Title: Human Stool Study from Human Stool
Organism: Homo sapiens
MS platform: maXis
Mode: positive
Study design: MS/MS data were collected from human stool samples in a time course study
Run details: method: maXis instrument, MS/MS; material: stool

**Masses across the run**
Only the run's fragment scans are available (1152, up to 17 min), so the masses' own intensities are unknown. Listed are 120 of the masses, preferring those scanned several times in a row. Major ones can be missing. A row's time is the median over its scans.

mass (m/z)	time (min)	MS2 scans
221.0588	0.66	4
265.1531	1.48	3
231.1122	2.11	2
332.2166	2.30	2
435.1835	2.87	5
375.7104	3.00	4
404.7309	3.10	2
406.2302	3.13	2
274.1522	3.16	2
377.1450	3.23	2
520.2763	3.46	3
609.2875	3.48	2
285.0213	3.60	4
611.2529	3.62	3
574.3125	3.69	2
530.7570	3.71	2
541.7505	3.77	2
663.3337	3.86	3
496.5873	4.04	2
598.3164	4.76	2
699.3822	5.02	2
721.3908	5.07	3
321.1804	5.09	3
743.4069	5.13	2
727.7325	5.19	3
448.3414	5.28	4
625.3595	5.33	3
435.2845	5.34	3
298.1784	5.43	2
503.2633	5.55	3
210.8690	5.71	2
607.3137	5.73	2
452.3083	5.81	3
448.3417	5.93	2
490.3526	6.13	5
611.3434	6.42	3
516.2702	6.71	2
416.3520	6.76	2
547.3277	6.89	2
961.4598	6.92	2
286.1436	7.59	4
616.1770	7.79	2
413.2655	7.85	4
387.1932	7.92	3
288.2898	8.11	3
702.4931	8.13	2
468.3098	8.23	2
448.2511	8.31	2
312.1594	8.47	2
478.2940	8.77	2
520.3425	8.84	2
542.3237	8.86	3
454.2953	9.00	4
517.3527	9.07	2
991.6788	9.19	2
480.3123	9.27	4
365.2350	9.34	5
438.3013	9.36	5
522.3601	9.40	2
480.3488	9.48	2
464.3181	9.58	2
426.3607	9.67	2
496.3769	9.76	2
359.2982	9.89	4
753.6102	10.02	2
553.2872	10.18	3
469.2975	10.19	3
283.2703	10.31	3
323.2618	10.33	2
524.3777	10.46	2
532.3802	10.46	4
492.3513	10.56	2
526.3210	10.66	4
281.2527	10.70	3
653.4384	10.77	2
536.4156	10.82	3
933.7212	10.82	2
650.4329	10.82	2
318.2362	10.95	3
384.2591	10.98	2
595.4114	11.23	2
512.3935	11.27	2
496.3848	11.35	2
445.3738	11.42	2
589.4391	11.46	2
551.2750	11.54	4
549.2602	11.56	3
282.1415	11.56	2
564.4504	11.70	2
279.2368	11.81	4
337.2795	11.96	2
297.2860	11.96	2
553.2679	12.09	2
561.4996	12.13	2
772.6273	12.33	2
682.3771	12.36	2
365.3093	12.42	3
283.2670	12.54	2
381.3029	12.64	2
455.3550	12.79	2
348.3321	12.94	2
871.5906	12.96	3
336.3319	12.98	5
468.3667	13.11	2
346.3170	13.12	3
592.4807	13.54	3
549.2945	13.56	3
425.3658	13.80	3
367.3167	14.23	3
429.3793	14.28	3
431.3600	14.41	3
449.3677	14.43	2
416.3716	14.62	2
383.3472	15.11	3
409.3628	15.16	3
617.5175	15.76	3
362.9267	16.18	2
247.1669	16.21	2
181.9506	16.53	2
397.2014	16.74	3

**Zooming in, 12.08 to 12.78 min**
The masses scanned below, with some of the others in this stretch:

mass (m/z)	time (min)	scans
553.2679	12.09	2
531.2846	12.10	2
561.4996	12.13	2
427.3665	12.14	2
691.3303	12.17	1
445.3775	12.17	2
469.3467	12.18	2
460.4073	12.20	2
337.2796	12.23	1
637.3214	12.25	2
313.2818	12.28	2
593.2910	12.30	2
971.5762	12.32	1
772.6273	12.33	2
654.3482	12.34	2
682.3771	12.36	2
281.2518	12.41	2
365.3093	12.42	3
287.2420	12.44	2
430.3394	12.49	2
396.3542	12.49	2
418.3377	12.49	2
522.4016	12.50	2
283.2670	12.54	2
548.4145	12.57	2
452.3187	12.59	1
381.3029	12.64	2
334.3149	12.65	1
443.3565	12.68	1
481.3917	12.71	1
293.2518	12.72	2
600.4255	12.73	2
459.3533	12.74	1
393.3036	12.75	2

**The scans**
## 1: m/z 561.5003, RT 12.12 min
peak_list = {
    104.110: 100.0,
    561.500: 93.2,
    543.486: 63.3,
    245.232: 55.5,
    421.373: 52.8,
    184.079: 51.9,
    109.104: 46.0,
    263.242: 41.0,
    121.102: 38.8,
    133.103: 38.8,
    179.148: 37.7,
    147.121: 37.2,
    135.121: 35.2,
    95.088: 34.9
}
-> Fragments with one fitting formula: 109.104 C8H13+. Formula: undetermined. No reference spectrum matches.

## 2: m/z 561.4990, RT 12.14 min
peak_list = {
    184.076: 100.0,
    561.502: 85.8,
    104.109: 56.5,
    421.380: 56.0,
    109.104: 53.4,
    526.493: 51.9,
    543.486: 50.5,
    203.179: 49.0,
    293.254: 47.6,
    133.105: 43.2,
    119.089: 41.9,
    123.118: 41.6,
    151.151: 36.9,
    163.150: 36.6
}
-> Neutral losses: H2O to 543.486. Fragments with one fitting formula: 163.150 C12H19+, 123.118 C9H15+, 104.109 C5H14NO+. Formula: undetermined. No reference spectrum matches.

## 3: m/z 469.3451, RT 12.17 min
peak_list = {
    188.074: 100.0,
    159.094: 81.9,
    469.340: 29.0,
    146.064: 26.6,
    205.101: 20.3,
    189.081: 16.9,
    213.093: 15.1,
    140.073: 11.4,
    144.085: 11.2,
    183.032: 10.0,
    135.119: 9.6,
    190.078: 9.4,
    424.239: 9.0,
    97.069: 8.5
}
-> Best ion formula, uncertain: C29H45N2O3+.

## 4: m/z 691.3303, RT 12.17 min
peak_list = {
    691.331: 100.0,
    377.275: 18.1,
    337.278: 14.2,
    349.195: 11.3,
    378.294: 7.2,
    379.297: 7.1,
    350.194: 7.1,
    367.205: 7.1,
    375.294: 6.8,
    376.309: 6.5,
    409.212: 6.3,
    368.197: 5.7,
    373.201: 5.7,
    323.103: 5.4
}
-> Formula: undetermined. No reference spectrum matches.

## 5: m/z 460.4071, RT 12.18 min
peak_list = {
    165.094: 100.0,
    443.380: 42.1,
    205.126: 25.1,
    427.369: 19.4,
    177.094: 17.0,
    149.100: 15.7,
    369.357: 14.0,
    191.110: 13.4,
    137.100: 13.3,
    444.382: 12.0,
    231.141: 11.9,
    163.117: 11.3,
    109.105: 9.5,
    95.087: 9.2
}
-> Neutral losses: NH3 to 443.380. Fragments with one fitting formula: 95.087 C7H11+. Formula: undetermined. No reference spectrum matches.

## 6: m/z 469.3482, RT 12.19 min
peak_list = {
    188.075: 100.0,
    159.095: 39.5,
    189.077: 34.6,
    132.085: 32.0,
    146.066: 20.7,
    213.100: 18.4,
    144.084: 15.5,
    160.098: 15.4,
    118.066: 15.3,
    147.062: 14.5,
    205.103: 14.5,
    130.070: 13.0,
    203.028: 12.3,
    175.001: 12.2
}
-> Best ion formula, uncertain: C29H45N2O3+. A better scan would help confirm this. Much of the strong signal is not assigned to this ion.

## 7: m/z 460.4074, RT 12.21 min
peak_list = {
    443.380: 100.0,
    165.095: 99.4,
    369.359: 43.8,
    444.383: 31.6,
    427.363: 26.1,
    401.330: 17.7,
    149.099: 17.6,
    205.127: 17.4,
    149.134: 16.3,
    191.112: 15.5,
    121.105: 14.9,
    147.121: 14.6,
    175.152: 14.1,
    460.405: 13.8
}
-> Neutral losses: NH3 to 443.380. Fragments with one fitting formula: 149.134 C11H17+. Formula: undetermined. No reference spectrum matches.

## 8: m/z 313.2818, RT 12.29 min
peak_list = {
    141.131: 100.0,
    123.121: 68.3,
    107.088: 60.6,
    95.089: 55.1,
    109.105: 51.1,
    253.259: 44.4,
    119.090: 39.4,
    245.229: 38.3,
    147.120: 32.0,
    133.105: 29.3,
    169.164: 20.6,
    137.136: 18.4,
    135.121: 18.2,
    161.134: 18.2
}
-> Neutral losses: C2H4O2 to 253.259. Formula: undetermined. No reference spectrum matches.

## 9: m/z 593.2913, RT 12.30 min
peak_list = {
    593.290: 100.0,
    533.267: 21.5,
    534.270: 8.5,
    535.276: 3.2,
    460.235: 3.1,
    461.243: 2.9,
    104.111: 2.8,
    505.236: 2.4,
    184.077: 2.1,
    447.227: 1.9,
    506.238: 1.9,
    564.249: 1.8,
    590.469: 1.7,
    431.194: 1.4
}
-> Neutral losses: C2H4O2 to 533.267. Ranked ion formulas (unconfirmed): C26H45N2O13+ 0.08. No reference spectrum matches.

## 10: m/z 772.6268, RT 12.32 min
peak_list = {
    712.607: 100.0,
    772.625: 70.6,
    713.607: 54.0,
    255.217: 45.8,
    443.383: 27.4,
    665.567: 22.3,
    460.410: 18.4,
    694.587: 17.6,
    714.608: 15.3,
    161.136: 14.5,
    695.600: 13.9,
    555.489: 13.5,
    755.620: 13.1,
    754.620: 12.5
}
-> Neutral losses: H2O to 754.620, C2H4O2 to 712.607, C6H6 to 694.587. Formula: undetermined. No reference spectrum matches.

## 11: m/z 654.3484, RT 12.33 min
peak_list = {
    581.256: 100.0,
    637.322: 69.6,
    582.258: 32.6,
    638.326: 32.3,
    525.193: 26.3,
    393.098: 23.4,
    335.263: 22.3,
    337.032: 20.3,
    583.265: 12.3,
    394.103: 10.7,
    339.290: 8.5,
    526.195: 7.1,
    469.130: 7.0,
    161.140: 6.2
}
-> Neutral losses: NH3 to 637.322. Fragments with one fitting formula: 161.140 C6H17N4O+. Ranked ion formulas (unconfirmed): C37H52NO7S+ 0.31; C40H48NO7+ 0.12. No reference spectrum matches.

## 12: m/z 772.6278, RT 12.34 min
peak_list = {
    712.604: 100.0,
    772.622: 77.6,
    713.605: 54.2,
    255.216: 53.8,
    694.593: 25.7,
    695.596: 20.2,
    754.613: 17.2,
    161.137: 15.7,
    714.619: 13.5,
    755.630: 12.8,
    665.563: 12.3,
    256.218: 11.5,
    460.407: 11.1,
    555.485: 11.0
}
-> Neutral losses: H2O to 754.613, C2H4O2 to 712.604. Formula: undetermined. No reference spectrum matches.

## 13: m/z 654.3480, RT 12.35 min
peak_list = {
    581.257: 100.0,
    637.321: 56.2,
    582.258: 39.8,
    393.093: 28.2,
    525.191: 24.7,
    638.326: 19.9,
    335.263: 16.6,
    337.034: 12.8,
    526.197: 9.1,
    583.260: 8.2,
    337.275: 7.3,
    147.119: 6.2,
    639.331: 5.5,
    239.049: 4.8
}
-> Neutral losses: NH3 to 637.321. Ranked ion formulas (unconfirmed): C33H52NO12+ 0.33; C37H52NO7S+ 0.08. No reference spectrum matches.

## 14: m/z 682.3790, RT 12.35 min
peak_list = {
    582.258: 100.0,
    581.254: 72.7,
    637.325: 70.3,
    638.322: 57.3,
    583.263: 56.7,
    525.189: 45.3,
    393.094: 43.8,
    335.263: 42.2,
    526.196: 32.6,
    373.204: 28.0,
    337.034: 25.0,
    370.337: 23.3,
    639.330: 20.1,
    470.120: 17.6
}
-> Neutral losses: C2H7N to 637.325. Ranked ion formulas (unconfirmed): C35H56NO12+ 0.24. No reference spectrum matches.

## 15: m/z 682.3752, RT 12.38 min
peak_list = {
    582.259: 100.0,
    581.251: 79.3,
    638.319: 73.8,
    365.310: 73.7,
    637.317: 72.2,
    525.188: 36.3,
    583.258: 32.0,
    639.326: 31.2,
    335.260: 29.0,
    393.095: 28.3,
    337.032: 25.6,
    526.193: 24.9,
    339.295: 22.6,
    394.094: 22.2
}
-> Neutral losses: C2H7N to 637.317. Ranked ion formulas (unconfirmed): C42H52NO7+ 0.10. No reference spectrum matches.

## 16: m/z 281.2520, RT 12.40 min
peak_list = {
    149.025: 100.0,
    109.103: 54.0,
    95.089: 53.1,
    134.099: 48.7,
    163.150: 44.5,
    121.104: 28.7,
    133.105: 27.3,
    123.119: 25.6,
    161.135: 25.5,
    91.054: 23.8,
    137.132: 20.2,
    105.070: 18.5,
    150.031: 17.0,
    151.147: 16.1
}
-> Fragments with one fitting formula: 163.150 C12H19+, 123.119 C9H15+, 109.103 C8H13+. Formula: undetermined. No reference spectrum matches.

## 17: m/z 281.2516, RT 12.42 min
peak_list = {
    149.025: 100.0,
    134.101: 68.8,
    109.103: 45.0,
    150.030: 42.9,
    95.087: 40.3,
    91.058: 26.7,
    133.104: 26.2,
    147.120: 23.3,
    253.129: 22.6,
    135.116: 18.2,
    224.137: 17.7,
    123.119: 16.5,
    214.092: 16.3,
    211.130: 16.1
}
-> Best ion formula, uncertain: C18H33O2+. A better scan would help confirm this. Much of the strong signal is not assigned to this ion.

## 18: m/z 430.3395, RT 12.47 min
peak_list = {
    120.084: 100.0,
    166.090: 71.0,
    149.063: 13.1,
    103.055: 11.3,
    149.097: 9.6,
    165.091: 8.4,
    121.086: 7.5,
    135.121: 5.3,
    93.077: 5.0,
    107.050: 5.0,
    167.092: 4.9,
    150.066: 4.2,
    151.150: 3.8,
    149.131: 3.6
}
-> Ranked ion formulas (unconfirmed): C24H48NO3S+ 0.09. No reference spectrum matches.

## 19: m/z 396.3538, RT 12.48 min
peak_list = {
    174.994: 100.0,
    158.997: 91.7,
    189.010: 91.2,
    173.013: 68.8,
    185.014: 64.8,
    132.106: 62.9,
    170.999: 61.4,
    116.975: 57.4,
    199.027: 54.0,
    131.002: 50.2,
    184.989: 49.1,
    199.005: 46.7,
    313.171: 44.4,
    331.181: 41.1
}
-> Best ion formula, uncertain: C24H46NO3+. Much of the strong signal is not assigned to this ion.

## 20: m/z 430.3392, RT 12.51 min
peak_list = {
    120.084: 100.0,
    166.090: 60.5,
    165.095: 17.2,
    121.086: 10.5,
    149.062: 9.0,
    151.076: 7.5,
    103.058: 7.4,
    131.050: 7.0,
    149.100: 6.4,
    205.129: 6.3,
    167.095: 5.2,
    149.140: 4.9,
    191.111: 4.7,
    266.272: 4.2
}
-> Ranked ion formulas (unconfirmed): C24H48NO3S+ 0.08. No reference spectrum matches.

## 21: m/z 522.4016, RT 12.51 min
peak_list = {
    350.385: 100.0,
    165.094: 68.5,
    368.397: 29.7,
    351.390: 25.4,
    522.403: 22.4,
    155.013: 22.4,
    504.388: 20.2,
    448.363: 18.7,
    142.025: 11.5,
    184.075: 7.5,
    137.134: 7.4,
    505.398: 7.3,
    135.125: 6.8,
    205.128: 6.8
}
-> Fragments with one fitting formula: 137.134 C10H17+. Formula: undetermined. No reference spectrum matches.

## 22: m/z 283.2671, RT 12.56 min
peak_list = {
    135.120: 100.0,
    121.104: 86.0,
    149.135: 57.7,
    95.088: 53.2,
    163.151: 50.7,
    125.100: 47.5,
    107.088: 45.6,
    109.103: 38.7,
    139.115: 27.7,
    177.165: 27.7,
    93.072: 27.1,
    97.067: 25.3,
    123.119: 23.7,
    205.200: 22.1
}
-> Ion formula C18H35O2+; adduct and structure open. A better scan would help confirm this. Much of the strong signal is not assigned to this ion.

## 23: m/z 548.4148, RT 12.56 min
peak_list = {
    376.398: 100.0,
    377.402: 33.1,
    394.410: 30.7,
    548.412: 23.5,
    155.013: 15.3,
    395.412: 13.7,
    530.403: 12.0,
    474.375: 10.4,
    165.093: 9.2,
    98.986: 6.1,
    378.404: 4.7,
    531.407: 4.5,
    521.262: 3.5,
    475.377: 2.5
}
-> Likely the lipid LPE O-24:2 (C29H58NO6P, [M+H]+). (p = 0.80).
Peak assignments: 98.986 H4O4P+; 165.093 C10H13O2+; 376.398 C26H50N+; 394.410 C26H52NO+; 474.375 C26H53NO4P+ (C3H6O2 lost); 530.403 C29H57NO5P+ (H2O lost); 548.412 precursor

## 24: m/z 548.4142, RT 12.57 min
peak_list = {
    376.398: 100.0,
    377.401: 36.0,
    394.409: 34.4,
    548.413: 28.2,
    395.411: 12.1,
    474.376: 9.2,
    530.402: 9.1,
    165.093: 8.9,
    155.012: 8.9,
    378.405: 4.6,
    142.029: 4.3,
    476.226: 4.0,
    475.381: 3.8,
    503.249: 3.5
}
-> Likely the lipid LPE O-24:2 (C29H58NO6P, [M+H]+). (p = 0.80).
Peak assignments: 165.093 C10H13O2+; 376.398 C26H50N+; 394.409 C26H52NO+; 530.402 C29H57NO5P+ (H2O lost); 548.413 precursor

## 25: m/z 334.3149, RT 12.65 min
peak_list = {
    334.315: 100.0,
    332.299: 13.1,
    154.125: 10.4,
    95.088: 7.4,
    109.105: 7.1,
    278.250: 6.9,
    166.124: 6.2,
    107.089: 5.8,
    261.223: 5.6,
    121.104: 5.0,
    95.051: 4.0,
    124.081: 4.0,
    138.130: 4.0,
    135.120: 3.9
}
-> Best ion formula, uncertain: C22H40NO+. A better scan would help confirm this. (p = 0.71).
Peak assignments: 95.051 C6H7O+; 95.088 C7H11+; 138.130 C9H16N+; 154.125 C9H16NO+; 166.124 C10H16NO+; 261.223 C18H29O+ (C4H11N lost); 278.250 C18H32NO+ (C4H8 lost); 334.315 precursor

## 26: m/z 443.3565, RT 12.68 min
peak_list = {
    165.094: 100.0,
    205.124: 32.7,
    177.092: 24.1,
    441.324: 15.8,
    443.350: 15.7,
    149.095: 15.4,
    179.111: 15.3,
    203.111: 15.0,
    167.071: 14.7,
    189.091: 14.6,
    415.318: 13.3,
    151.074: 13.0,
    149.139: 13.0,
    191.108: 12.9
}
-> Best ion formula, uncertain: C29H47O3+. The call may need more than this one scan. Much of the strong signal is not assigned to this ion.

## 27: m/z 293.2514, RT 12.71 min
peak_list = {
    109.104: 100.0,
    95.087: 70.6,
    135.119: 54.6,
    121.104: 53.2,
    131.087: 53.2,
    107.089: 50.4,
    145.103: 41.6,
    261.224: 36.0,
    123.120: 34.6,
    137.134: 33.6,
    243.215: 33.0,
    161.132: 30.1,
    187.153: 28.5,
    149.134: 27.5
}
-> Ion formula C19H33O2+; adduct and structure open. (p = 1.00).
Peak assignments: 95.087 C7H11+; 131.087 C10H11+; 135.119 C10H15+; 137.134 C10H17+; 145.103 C11H13+; 149.134 C11H17+; 161.132 C12H17+; 261.224 C18H29O+ (CH4O lost)

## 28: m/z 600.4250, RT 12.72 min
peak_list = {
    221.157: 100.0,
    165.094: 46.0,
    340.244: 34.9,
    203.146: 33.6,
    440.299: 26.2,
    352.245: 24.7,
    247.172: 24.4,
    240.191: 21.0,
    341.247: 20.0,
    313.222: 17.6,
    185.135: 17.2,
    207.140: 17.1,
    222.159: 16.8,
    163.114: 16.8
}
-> Formula: undetermined. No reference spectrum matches.

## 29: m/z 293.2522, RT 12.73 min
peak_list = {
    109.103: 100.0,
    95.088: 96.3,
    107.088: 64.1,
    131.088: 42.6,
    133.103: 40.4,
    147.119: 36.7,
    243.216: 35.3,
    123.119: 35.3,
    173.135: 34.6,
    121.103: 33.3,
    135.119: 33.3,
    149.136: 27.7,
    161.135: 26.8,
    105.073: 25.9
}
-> Ion formula C19H33O2+; adduct and structure open. (p = 1.00).
Peak assignments: 107.088 C8H11+; 109.103 C8H13+; 121.103 C9H13+; 123.119 C9H15+; 131.088 C10H11+; 133.103 C10H13+; 147.119 C11H15+

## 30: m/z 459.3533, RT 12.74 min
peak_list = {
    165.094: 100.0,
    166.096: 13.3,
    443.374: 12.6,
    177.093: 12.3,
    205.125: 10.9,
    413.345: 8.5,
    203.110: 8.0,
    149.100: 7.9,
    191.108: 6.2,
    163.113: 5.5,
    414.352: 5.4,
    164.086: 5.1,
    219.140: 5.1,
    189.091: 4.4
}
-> Ion formula C29H47O4+; adduct and structure open. A better scan would help confirm this. Much of the strong signal is not assigned to this ion.

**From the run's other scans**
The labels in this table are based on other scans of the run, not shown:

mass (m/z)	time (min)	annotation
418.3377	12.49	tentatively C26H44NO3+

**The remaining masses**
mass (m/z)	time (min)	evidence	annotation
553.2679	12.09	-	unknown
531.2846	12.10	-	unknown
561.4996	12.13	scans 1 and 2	unknown
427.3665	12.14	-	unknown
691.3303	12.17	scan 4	unknown
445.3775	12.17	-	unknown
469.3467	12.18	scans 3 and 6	tentatively C29H45N2O3+
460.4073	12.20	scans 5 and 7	unknown
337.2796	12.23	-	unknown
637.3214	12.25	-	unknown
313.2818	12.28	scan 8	unknown
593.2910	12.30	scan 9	unknown
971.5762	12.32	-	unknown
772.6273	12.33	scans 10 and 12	unknown
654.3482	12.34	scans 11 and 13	unknown
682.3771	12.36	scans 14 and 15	unknown
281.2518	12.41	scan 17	tentatively C18H33O2+ (the spectrum may be mixed)
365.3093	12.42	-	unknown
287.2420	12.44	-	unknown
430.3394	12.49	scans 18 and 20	unknown
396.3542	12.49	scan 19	tentatively C24H46NO3+ (the spectrum may be mixed)
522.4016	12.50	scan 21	unknown
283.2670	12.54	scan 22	probably C18H35O2+ (the spectrum may be mixed)
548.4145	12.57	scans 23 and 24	likely LPE O-24:2, C29H58NO6P [M+H]+
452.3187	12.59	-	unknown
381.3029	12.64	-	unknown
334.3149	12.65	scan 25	tentatively C22H40NO+
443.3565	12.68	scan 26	tentatively C29H47O3+ (the spectrum may be mixed)
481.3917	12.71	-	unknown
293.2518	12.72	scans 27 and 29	C19H33O2+
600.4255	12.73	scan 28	unknown
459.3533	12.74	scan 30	probably C29H47O4+ (the spectrum may be mixed)
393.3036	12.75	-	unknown